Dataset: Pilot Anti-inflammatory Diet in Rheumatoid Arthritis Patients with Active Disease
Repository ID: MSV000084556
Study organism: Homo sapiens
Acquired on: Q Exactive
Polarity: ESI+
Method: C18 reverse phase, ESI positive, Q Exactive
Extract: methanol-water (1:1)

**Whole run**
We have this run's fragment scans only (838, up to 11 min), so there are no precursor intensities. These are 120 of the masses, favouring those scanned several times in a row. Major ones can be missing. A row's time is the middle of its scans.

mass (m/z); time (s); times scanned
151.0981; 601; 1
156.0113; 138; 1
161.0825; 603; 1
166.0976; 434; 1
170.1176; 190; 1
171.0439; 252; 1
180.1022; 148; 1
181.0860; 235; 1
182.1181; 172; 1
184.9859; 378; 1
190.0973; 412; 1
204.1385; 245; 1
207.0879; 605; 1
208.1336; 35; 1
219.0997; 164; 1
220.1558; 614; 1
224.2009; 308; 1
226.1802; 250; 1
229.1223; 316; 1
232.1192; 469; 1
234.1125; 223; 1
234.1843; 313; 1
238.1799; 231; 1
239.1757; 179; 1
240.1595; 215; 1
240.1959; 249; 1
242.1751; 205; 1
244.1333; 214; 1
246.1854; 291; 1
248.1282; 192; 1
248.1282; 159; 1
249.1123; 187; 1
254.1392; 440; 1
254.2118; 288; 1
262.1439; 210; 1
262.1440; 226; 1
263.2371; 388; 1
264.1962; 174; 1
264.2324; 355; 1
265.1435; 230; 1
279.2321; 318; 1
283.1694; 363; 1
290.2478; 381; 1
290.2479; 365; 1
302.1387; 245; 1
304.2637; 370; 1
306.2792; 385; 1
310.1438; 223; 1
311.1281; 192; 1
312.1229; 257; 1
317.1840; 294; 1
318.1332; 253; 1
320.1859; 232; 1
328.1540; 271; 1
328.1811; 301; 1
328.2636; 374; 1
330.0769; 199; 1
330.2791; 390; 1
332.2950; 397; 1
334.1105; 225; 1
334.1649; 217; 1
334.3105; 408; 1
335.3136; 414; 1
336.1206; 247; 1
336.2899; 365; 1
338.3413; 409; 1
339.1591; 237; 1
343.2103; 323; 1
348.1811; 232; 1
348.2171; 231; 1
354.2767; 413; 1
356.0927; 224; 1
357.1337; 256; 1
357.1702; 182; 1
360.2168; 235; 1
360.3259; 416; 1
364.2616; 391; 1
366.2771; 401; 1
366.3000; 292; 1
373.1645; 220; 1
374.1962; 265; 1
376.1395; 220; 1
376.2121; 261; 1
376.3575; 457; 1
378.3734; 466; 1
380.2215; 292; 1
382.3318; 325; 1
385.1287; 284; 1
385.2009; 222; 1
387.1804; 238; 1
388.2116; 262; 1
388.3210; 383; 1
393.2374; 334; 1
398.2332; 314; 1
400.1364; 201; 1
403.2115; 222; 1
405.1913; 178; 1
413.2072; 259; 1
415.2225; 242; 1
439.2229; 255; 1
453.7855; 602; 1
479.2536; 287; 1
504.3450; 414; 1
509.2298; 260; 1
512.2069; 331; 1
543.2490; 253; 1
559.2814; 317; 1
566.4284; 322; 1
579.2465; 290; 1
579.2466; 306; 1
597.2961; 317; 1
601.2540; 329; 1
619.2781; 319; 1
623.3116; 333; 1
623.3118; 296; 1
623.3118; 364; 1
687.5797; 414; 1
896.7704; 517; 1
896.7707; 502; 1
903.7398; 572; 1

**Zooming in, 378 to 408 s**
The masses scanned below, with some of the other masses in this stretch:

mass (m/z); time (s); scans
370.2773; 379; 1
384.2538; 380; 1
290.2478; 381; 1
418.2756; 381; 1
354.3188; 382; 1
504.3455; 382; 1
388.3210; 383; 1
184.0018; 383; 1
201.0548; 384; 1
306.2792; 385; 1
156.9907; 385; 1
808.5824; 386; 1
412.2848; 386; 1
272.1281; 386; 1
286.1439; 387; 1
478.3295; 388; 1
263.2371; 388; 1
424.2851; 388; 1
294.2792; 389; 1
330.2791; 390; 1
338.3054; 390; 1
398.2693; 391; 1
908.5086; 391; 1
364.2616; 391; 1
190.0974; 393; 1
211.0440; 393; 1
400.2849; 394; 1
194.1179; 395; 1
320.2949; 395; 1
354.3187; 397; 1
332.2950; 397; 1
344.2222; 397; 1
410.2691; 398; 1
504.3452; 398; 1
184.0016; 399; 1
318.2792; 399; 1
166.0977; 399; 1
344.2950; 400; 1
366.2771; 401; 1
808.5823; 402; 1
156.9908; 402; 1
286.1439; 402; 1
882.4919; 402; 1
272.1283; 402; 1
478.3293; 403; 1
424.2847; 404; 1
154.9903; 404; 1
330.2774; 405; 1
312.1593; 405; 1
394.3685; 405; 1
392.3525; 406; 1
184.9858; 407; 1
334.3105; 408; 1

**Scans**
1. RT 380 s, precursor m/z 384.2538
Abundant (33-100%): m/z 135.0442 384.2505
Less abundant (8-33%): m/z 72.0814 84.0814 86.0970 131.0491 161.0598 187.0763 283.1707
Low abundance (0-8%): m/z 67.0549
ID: Level 3: C24H33NO3 | [M+H]+ | guineensine or isomer | CC(C)CNC(=O)C=CC=CCCCCCCC=Cc1ccc2c(c1)OCO2 Branching and double-bond position are not determined by this spectrum. Belongs to Organoheterocyclic compounds / Benzodioxoles.
Annotated peaks:
  67.0549 C5H7+
  86.0970 C5H12N+
  131.0491 C9H7O+
  135.0442 C8H7O2+
  161.0598 C10H9O2+
  187.0763 C12H11O2+ loss of C12H23NO
  283.1707 C19H23O2+ loss of C5H11NO
  384.2505 C24H34NO3+ precursor

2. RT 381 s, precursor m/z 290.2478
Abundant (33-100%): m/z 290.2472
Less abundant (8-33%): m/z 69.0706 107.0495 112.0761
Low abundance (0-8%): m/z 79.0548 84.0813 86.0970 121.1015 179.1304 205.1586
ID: A weak lead: FA 14:3 amide of piperidine, C19H31NO, [M+H]+.
Annotated peaks:
  69.0706 C5H9+
  79.0548 C6H7+
  84.0813 C5H10N+
  86.0970 C5H12N+
  107.0495 C7H7O+ loss of C12H25N
  112.0761 C6H10NO+ loss of C13H22
  121.1015 C9H13+ loss of C10H19NO
  179.1304 C11H17NO+•
  205.1586 C14H21O+ loss of C5H11N
  290.2472 C19H32NO+ precursor

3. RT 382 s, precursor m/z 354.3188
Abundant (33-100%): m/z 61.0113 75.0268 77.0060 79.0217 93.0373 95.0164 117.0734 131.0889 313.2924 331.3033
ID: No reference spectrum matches. No formula scored well.

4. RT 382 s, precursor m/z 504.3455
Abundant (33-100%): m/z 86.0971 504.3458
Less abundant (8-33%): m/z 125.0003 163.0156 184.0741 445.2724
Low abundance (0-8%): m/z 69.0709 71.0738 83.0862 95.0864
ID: Tentative composition C26H51NO6P+. Likely class: Glycerophospholipids.
Annotated peaks:
  69.0709 C5H9+
  83.0862 C6H11+
  86.0971 C5H12N+
  95.0864 C7H11+
  125.0003 C2H6O4P+
  163.0156 C5H8O4P+
  184.0741 C5H15NO4P+
  445.2724 C23H42O6P+ loss of C3H9N
  504.3458 C26H51NO6P+ precursor

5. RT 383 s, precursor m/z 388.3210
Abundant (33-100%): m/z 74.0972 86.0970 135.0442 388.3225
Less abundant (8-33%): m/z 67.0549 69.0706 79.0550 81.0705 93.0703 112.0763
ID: The ion is C25H42NO2+.
Annotated peaks:
  67.0549 C5H7+
  69.0706 C5H9+
  74.0972 C4H12N+
  79.0550 C6H7+
  81.0705 C6H9+
  86.0970 C5H12N+
  93.0703 C7H9+
  112.0763 C6H10NO+
  135.0442 C8H7O2+
  388.3225 C25H42NO2+ precursor

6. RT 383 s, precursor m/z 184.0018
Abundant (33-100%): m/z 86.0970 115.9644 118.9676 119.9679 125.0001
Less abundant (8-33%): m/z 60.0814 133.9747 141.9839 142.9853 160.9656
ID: Reads as inorganic or metal-containing ion.

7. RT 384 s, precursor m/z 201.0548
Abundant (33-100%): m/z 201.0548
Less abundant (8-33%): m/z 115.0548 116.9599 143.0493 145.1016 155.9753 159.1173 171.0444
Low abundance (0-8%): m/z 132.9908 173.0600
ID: Likely Piperic Acid, O=C(O)C=CC=Cc1ccc2c(c1)OCO2 or a close isomer (C12H10O4, [M+H-H2O]+).

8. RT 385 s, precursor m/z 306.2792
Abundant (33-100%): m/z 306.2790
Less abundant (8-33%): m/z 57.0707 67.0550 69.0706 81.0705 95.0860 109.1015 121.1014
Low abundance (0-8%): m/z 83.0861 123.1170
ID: A weak lead: FA 16:3 amide of isobutylamine, C20H35NO, [M+H]+.
Annotated peaks:
  57.0707 C4H9+
  67.0550 C5H7+
  69.0706 C5H9+
  81.0705 C6H9+
  83.0861 C6H11+
  95.0860 C7H11+
  109.1015 C8H13+ loss of C12H23NO
  121.1014 C9H13+ loss of C11H23NO
  123.1170 C9H15+ loss of C11H21NO
  306.2790 C20H36NO+ precursor

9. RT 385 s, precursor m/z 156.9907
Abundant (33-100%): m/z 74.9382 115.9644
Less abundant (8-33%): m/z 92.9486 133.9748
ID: Reads as inorganic or metal-containing ion.

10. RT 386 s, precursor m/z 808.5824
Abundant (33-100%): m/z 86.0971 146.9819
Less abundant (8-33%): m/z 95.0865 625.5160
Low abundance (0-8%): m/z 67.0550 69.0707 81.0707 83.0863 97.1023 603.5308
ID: C44H84NNaO8P+; most likely C44H84NO8P as [M+Na]+. No structure assigned. Likely class: Glycerophospholipids.
Annotated peaks:
  67.0550 C5H7+
  69.0707 C5H9+
  81.0707 C6H9+
  83.0863 C6H11+
  86.0971 C5H12N+
  95.0865 C7H11+
  97.1023 C7H13+
  146.9819 C2H5NaO4P+

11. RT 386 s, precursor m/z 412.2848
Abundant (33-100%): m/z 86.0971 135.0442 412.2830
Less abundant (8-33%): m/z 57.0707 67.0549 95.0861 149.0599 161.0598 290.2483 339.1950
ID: [M+H]+ of Brachystamide b (C26H37NO3); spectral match. CC(C)CNC(=O)C=CC=CCCCCCCCCC=Cc1ccc2c(c1)OCO2 Branching and double-bond position are not determined by this spectrum. Belongs to Organoheterocyclic compounds / Benzodioxoles.
Annotated peaks:
  57.0707 C4H9+
  67.0549 C5H7+
  86.0971 C5H12N+
  95.0861 C7H11+
  135.0442 C8H7O2+
  149.0599 C9H9O2+
  161.0598 C10H9O2+
  290.2483 C19H32NO+ loss of C7H6O2
  339.1950 C22H27O3+ loss of C4H11N
  412.2830 C26H38NO3+ precursor

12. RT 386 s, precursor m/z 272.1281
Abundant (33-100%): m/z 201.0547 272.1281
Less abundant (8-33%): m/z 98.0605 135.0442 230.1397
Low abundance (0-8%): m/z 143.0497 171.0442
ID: [M+H]+ of C16H17NO3. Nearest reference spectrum Piperyline, O=C(C=CC=Cc1ccc2c(c1)OCO2)N1CCCC1; the fit is partial, so an isomer is as likely. Compound class: Benzodioxoles.
Annotated peaks:
  98.0605 C5H8NO+ loss of C11H10O2
  135.0442 C8H7O2+ loss of C8H11NO
  143.0497 C10H7O+ loss of C6H11NO2
  171.0442 C11H7O2+ loss of C5H11NO
  201.0547 C12H9O3+ loss of C4H9N
  272.1281 C16H18NO3+ precursor

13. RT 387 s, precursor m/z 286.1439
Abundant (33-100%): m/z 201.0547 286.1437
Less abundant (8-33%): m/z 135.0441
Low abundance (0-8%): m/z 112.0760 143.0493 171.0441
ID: [M+H]+ of Piperine (C17H19NO3); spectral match. O=C(C=CC=Cc1ccc2c(c1)OCO2)N1CCCCC1. Class: Alkaloids and derivatives.
Annotated peaks:
  112.0760 C6H10NO+ from *C(=O)N1CCCCC1
  135.0441 C8H7O2+ loss of C9H13NO
  143.0493 C10H7O+ loss of C7H13NO2
  171.0441 C11H7O2+ loss of C6H13NO
  201.0547 C12H9O3+ from *C(=O)C=CC=Cc1ccc2c(c1)OCO2
  286.1437 C17H20NO3+ precursor

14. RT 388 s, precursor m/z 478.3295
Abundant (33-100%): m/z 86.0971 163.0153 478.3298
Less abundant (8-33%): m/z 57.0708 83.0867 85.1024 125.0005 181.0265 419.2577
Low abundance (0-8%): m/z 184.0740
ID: Probably LPC 16:0, C24H50NO7P, as [M+H-H2O]+.
Annotated peaks:
  57.0708 C4H9+
  83.0867 C6H11+
  86.0971 C5H12N+
  125.0005 C2H6O4P+
  163.0153 C5H8O4P+
  181.0265 C5H10O5P+
  184.0740 C5H15NO4P+
  419.2577 C21H40O6P+ loss of C3H9N
  478.3298 C24H49NO6P+ precursor

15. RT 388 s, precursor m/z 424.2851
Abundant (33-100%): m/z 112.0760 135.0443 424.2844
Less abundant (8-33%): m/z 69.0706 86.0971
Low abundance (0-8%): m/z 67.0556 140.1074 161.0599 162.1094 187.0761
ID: C27H38NO3+; most likely C27H37NO3 as [M+H]+. No structure assigned. Likely class: Benzodioxoles.
Candidates for C27H37NO3 [M+H]+, with the chance of each:
  O=C(C=CC=CCCCCCCCCC=Cc1ccc2c(c1)OCO2)N1CCCCC1 (in silico): 0.14
  none of these: 0.86
Annotated peaks:
  69.0706 C5H9+
  86.0971 C5H12N+
  112.0760 C6H10NO+
  135.0443 C8H7O2+
  140.1074 C8H14NO+
  161.0599 C10H9O2+
  187.0761 C12H11O2+
  424.2844 C27H38NO3+ precursor

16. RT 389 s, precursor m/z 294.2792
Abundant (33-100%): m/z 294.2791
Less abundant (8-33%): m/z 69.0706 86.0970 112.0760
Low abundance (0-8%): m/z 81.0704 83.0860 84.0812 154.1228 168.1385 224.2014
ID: A weak lead: FA 14:1 amide of piperidine, C19H35NO, [M+H]+.
Annotated peaks:
  69.0706 C5H9+
  81.0704 C6H9+
  83.0860 C6H11+
  84.0812 C5H10N+
  86.0970 C5H12N+
  112.0760 C6H10NO+ loss of C13H26
  154.1228 C9H16NO+ loss of C10H20
  168.1385 C10H18NO+ loss of C9H18
  224.2014 C14H26NO+ loss of C5H10
  294.2791 C19H36NO+ precursor

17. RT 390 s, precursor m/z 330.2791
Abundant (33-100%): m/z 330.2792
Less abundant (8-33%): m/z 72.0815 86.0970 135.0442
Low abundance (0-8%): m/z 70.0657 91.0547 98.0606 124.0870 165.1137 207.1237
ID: Tentative composition C22H36NO+.
Annotated peaks:
  70.0657 C4H8N+
  72.0815 C4H10N+
  86.0970 C5H12N+
  91.0547 C7H7+
  98.0606 C5H8NO+
  330.2792 C22H36NO+ precursor

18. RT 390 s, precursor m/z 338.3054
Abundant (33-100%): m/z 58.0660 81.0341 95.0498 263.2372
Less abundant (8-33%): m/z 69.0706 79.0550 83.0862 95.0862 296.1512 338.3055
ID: C21H40NO2+; most likely C21H39NO2 as [M+H]+. No structure assigned.
Candidates for C21H39NO2 [M+H]+, with the chance of each:
  CCCCCCCCCCCCCC=CC=CC(=O)NCCCO (in silico): 0.14
  none of these: 0.86
Annotated peaks:
  58.0660 C3H8N+
  69.0706 C5H9+
  79.0550 C6H7+
  81.0341 C5H5O+
  83.0862 C6H11+
  95.0498 C6H7O+
  95.0862 C7H11+
  263.2372 C18H31O+ loss of C3H9NO
  338.3055 C21H40NO2+ precursor

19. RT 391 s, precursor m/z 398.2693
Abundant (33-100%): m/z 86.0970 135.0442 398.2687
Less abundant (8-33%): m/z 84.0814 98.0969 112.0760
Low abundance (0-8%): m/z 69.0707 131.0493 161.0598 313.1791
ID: C25H36NO3+; most likely C25H35NO3 as [M+H]+. No structure assigned. Likely class: Benzodioxoles.
Candidates for C25H35NO3 [M+H]+, with the chance of each:
  O=C(C=CCCCCCCCCC=Cc1ccc2c(c1)OCO2)N1CCCCC1: 0.48
  none of these: 0.52
Annotated peaks:
  69.0707 C5H9+
  84.0814 C5H10N+
  86.0970 C5H12N+
  98.0969 C6H12N+
  112.0760 C6H10NO+
  131.0493 C9H7O+
  135.0442 C8H7O2+
  161.0598 C10H9O2+
  398.2687 C25H36NO3+ precursor

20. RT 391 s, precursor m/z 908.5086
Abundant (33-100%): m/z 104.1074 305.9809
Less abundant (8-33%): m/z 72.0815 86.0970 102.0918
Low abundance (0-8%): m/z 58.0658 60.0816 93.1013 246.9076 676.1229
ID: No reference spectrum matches. No formula scored well. Fragments with one fitting formula: 104.1074 C5H14NO+, 102.0918 C5H12NO+, 86.0970 C5H12N+, 58.0658 C3H8N+.

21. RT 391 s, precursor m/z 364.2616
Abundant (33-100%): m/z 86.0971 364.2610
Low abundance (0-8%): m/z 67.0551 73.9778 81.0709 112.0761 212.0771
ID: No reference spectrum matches. Formula candidates: C18H39NO4P+ 0.13. Fragments with one fitting formula: 112.0761 C6H10NO+, 86.0971 C5H12N+.

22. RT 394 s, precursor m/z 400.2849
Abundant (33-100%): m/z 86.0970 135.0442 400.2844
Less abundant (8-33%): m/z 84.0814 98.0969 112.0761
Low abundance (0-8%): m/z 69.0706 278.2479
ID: C25H38NO3+; most likely C25H37NO3 as [M+H]+. No structure assigned. Likely class: Benzodioxoles.
Candidates for C25H37NO3 [M+H]+, with the chance of each:
  O=C(CCCCCCCCCCC=Cc1ccc2c(c1)OCO2)N1CCCCC1 (in silico): 0.18
  none of these: 0.82
Annotated peaks:
  69.0706 C5H9+
  84.0814 C5H10N+
  86.0970 C5H12N+
  98.0969 C6H12N+
  112.0761 C6H10NO+
  135.0442 C8H7O2+
  278.2479 C18H32NO+ loss of C7H6O2
  400.2844 C25H38NO3+ precursor

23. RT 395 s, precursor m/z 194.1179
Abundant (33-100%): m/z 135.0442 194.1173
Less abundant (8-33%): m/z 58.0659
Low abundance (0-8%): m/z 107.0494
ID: Tentatively (4-carboxyphenyl)methyl-trimethylazanium, C[N+](C)(C)Cc1ccc(C(=O)O)cc1 (C11H16NO2, [M]+).
Candidates for C11H16NO2 [M]+, with the chance of each:
  (4-carboxyphenyl)methyl-trimethylazanium, C[N+](C)(C)Cc1ccc(C(=O)O)cc1: 0.58
  (3-carboxyphenyl)methyl-trimethylazanium, C[N+](C)(C)Cc1cccc(C(=O)O)c1: 0.06
  none of these: 0.36
Annotated peaks:
  58.0659 C3H8N+ loss of C8H8O2
  107.0494 C7H7O+ loss of C4H9NO
  135.0442 C8H7O2+ loss of C3H9N
  194.1173 C11H16NO2+ precursor

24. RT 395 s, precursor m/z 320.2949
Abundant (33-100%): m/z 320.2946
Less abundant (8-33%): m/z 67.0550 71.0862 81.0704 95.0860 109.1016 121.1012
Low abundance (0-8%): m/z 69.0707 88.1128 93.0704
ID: C21H38NO+; most likely C21H37NO as [M+H]+. No structure assigned.
Annotated peaks:
  67.0550 C5H7+
  69.0707 C5H9+
  71.0862 C5H11+
  81.0704 C6H9+
  88.1128 C5H14N+
  93.0704 C7H9+
  95.0860 C7H11+
  109.1016 C8H13+
  121.1012 C9H13+ loss of C12H25NO
  320.2946 C21H38NO+ precursor

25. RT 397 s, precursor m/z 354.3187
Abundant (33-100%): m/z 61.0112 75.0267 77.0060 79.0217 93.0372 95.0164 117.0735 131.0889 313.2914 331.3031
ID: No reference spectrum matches. No formula scored well.

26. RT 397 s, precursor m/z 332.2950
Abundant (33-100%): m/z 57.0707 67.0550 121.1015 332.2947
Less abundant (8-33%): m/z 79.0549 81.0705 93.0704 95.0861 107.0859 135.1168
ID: A weak lead: FA 18:4 amide of isobutylamine, C22H37NO, [M+H]+.
Annotated peaks:
  57.0707 C4H9+
  67.0550 C5H7+
  79.0549 C6H7+
  81.0705 C6H9+
  93.0704 C7H9+
  95.0861 C7H11+
  107.0859 C8H11+
  121.1015 C9H13+
  135.1168 C10H15+ loss of C12H23NO
  332.2947 C22H38NO+ precursor

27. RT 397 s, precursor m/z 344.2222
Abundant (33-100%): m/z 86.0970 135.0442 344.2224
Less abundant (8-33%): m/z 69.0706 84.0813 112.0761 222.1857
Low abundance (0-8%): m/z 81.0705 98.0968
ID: Level 2: Piperolein B | C21H29NO3 | [M+H]+ | O=C(CCCCCCC=Cc1ccc2c(c1)OCO2)N1CCCCC1. Compound class: Organoheterocyclic compounds > Benzodioxoles.
Annotated peaks:
  69.0706 C5H9+
  84.0813 C5H10N+ tetrahydropyridinium (piperidine type)
  86.0970 C5H12N+ from *N1CCCCC1
  98.0968 C6H12N+
  112.0761 C6H10NO+ from *C(=O)N1CCCCC1
  135.0442 C8H7O2+
  222.1857 C14H24NO+ from *C=CCCCCCCC(=O)N1CCCCC1
  344.2224 C21H30NO3+ precursor

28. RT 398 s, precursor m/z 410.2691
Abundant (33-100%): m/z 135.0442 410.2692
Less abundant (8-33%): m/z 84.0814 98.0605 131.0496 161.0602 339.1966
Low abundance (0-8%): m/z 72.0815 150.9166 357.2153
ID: C26H36NO3+; most likely C26H35NO3 as [M+H]+. No structure assigned. Likely class: Benzodioxoles.
Candidates for C26H35NO3 [M+H]+, with the chance of each:
  O=C(C=CC=CCCCCCCCCC=Cc1ccc2c(c1)OCO2)N1CCCC1 (in silico): 0.21
  none of these: 0.79
Annotated peaks:
  72.0815 C4H10N+
  84.0814 C5H10N+
  98.0605 C5H8NO+
  131.0496 C9H7O+
  135.0442 C8H7O2+
  161.0602 C10H9O2+
  339.1966 C22H27O3+ loss of C4H9N
  410.2692 C26H36NO3+ precursor

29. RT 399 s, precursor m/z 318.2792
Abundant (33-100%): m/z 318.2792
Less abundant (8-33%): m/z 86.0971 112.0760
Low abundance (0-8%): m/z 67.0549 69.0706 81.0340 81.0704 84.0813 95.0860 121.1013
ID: The ion is C21H36NO+. Likely class: Piperidines.
Annotated peaks:
  67.0549 C5H7+
  69.0706 C5H9+
  81.0340 C5H5O+
  81.0704 C6H9+
  84.0813 C5H10N+
  86.0971 C5H12N+
  95.0860 C7H11+
  112.0760 C6H10NO+
  121.1013 C9H13+ loss of C12H23NO
  318.2792 C21H36NO+ precursor

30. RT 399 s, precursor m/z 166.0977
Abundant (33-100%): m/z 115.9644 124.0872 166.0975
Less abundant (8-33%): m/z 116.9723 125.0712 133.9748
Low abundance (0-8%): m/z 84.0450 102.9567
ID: The ion is C8H12N3O+. This scan alone may not settle the call.

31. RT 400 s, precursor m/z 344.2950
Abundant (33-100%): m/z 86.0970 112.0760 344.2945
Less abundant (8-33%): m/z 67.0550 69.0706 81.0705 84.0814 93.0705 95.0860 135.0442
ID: Probably FA 18:4 amide of piperidine, C23H37NO, as [M+H]+.
Annotated peaks:
  67.0550 C5H7+
  69.0706 C5H9+
  81.0705 C6H9+
  84.0814 C5H10N+
  86.0970 C5H12N+
  93.0705 C7H9+
  95.0860 C7H11+
  112.0760 C6H10NO+
  344.2945 C23H38NO+ precursor

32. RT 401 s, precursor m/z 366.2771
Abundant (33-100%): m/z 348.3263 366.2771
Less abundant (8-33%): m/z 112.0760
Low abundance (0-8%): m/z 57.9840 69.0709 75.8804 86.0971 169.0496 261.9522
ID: Comes out with scan 31, and the two masses fit one molecule, C23H37NO, as [M+H]+ there and [M+Na]+ here. The ion is then C23H37NNaO+.

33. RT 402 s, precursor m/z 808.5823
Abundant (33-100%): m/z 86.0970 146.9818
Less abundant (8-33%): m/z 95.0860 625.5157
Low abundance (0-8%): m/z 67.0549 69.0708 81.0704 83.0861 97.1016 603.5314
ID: C44H84NNaO8P+; most likely C44H84NO8P as [M+Na]+. No structure assigned. Likely class: Glycerophospholipids.
Annotated peaks:
  67.0549 C5H7+
  69.0708 C5H9+
  81.0704 C6H9+
  83.0861 C6H11+
  86.0970 C5H12N+
  95.0860 C7H11+
  97.1016 C7H13+
  146.9818 C2H5NaO4P+
  603.5314 C37H72NaO4+

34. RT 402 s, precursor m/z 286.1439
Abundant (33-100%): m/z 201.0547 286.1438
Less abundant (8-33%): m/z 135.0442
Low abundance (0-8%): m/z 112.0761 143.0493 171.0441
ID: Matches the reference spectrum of Piperine. Formula C17H19NO3, ion [M+H]+, structure O=C(C=CC=Cc1ccc2c(c1)OCO2)N1CCCCC1. Belongs to Alkaloids and derivatives.
Annotated peaks:
  112.0761 C6H10NO+ from *C(=O)N1CCCCC1
  135.0442 C8H7O2+ loss of C9H13NO
  143.0493 C10H7O+ loss of C7H13NO2
  171.0441 C11H7O2+ loss of C6H13NO
  201.0547 C12H9O3+ from *C(=O)C=CC=Cc1ccc2c(c1)OCO2
  286.1438 C17H20NO3+ precursor

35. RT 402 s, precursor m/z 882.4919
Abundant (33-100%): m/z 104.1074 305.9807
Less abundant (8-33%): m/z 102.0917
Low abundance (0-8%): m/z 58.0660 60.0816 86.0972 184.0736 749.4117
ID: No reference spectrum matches. No formula scored well. Fragments with one fitting formula: 104.1074 C5H14NO+, 102.0917 C5H12NO+.

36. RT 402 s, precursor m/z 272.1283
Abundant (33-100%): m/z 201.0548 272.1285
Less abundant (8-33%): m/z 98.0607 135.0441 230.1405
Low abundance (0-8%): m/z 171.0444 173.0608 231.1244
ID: The ion is C16H18NO3+. Likely class: Benzodioxoles.
Annotated peaks:
  98.0607 C5H8NO+ loss of C11H10O2
  135.0441 C8H7O2+ loss of C8H11NO
  171.0444 C11H7O2+ loss of C5H11NO
  173.0608 C11H9O2+ loss of C5H9NO
  201.0548 C12H9O3+ loss of C4H9N
  272.1285 C16H18NO3+ precursor

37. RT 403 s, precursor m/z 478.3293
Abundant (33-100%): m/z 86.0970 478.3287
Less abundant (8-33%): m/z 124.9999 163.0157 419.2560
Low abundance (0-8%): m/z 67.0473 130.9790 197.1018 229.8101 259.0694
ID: The ion is C24H49NO6P+. Likely class: Glycerophospholipids.
Annotated peaks:
  86.0970 C5H12N+
  124.9999 C2H6O4P+
  163.0157 C5H8O4P+
  419.2560 C21H40O6P+ loss of C3H9N
  478.3287 C24H49NO6P+ precursor

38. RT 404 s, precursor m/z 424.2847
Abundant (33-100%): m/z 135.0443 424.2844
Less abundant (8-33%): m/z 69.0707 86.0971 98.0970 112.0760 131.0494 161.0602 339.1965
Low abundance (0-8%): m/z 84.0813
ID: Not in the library, but it fragments like Piperchabamide c (O=C(C=CC=CCCCCCCC=Cc1ccc2c(c1)OCO2)N1CCCCC1) offset by +28.0313 = +C2H4. Formula C27H37NO3, [M+H]+. Suggests C2H4 more (chain two carbons longer, or two methyls). The scaffold is a hypothesis.
Annotated peaks:
  69.0707 C5H9+
  84.0813 C5H10N+
  86.0971 C5H12N+
  98.0970 C6H12N+
  112.0760 C6H10NO+
  131.0494 C9H7O+
  135.0443 C8H7O2+
  161.0602 C10H9O2+
  339.1965 C22H27O3+ loss of C5H11N
  424.2844 C27H38NO3+ precursor

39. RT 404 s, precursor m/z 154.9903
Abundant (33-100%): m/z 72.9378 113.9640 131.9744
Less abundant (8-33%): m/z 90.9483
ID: Reads as inorganic or metal-containing ion.

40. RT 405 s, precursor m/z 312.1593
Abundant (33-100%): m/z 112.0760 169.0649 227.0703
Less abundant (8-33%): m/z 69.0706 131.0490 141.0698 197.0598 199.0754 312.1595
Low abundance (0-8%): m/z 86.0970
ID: Likely Piperettine, O=C(C=CC=CC=Cc1ccc2c(c1)OCO2)N1CCCCC1 (C19H21NO3, [M+H]+). Likely class: Benzodioxoles.
Candidates for C19H21NO3 [M+H]+, with the chance of each:
  Piperettine, O=C(C=CC=CC=Cc1ccc2c(c1)OCO2)N1CCCCC1: 0.72
  none of these: 0.28
Annotated peaks:
  69.0706 C5H9+
  86.0970 C5H12N+ from *N1CCCCC1
  112.0760 C6H10NO+ from *C(=O)N1CCCCC1
  131.0490 C9H7O+ loss of C10H15NO2
  141.0698 C11H9+ loss of C8H13NO3
  169.0649 C12H9O+ loss of C7H13NO2
  197.0598 C13H9O2+ loss of C6H13NO
  199.0754 C13H11O2+ from *C=CC=CC=Cc1ccc2c(c1)OCO2
  227.0703 C14H11O3+ from *C(=O)C=CC=CC=Cc1ccc2c(c1)OCO2
  312.1595 C19H22NO3+ precursor

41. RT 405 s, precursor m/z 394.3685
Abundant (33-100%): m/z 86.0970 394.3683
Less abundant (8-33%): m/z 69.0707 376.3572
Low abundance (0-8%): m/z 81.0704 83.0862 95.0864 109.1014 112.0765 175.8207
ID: C25H48NO2+; most likely C25H47NO2 as [M+H]+. No structure assigned.
Annotated peaks:
  69.0707 C5H9+
  81.0704 C6H9+
  83.0862 C6H11+
  86.0970 C5H12N+
  95.0864 C7H11+
  109.1014 C8H13+
  112.0765 C6H10NO+
  376.3572 C25H46NO+ loss of H2O
  394.3683 C25H48NO2+ precursor

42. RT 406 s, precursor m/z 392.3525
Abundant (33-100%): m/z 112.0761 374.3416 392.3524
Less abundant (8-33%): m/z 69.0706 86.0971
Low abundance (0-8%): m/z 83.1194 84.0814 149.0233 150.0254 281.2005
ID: A weak lead: FA 20:2;O amide of piperidine, C25H45NO2, [M+H]+.
Annotated peaks:
  69.0706 C5H9+
  84.0814 C5H10N+
  86.0971 C5H12N+
  112.0761 C6H10NO+
  374.3416 C25H44NO+ loss of H2O
  392.3524 C25H46NO2+ precursor

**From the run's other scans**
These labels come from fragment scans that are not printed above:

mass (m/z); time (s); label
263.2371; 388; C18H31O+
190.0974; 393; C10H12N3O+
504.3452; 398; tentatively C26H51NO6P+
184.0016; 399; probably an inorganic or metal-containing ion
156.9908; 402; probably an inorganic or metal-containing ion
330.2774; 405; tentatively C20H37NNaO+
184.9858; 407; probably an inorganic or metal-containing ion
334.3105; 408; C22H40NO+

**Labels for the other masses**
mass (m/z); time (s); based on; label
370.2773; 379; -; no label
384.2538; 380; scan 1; tentatively guineensine or an isomer, C24H33NO3 [M+H]+
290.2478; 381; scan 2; tentatively FA 14:3 amide of piperidine, C19H31NO [M+H]+
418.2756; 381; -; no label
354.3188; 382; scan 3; no label
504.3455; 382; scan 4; tentatively C26H51NO6P+
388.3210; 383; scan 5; C25H42NO2+
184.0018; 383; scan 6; probably an inorganic or metal-containing ion
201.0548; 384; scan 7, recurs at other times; likely Piperic Acid or an isomer, C12H10O4 [M+H-H2O]+ (perhaps background, or a peak's tail)
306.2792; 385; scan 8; tentatively FA 16:3 amide of isobutylamine, C20H35NO [M+H]+
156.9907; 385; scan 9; probably an inorganic or metal-containing ion
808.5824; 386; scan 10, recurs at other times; probably C44H84NO8P [M+Na]+ (perhaps background, or a peak's tail)
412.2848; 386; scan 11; putatively Brachystamide b or an isomer, C26H37NO3 [M+H]+
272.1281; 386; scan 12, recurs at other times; tentatively Piperyline or an isomer, C16H17NO3 [M+H]+ (perhaps background, or a peak's tail)
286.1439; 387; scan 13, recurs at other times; putatively Piperine, C17H19NO3 [M+H]+ (perhaps background, or a peak's tail)
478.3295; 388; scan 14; likely LPC 16:0, C24H50NO7P [M+H-H2O]+
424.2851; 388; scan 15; probably C27H37NO3 [M+H]+
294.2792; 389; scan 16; tentatively FA 14:1 amide of piperidine, C19H35NO [M+H]+
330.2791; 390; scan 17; tentatively C22H36NO+
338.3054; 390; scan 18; probably C21H39NO2 [M+H]+
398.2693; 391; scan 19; probably C25H35NO3 [M+H]+
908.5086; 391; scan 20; no label
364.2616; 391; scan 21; no label
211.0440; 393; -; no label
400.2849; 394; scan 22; probably C25H37NO3 [M+H]+
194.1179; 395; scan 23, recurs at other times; tentatively (4-carboxyphenyl)methyl-trimethylazanium, C11H16NO2 [M]+, usually a lab contaminant (perhaps background, or a peak's tail)
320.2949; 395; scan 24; probably C21H37NO [M+H]+
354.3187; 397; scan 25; no label
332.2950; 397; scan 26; tentatively FA 18:4 amide of isobutylamine, C22H37NO [M+H]+
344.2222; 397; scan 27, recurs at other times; putatively Piperolein B, C21H29NO3 [M+H]+ (perhaps background, or a peak's tail)
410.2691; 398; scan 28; probably C26H35NO3 [M+H]+
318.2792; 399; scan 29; C21H36NO+
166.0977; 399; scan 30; probably C8H12N3O+
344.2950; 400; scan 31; likely FA 18:4 amide of piperidine, C23H37NO [M+H]+
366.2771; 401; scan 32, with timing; probably [M+Na]+ of the molecule that gives 344.2950 (likely FA 18:4 amide of piperidine)
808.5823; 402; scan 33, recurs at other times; probably C44H84NO8P [M+Na]+ (perhaps background, or a peak's tail)
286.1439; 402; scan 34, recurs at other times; putatively Piperine, C17H19NO3 [M+H]+ (perhaps background, or a peak's tail)
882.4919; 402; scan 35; no label
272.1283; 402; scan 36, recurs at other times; C16H18NO3+ (perhaps background, or a peak's tail)
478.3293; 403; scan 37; C24H49NO6P+
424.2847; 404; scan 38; probably C27H37NO3 [M+H]+
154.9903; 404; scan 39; probably an inorganic or metal-containing ion
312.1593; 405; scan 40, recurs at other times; likely Piperettine, C19H21NO3 [M+H]+ (perhaps background, or a peak's tail)
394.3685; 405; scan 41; probably C25H47NO2 [M+H]+
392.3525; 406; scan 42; tentatively FA 20:2;O amide of piperidine, C25H45NO2 [M+H]+

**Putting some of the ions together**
- At 400 s, 2 masses probably come from one molecule, likely FA 18:4 amide of piperidine (C23H37NO): 344.2950 [M+H]+ and 366.2771 [M+Na]+.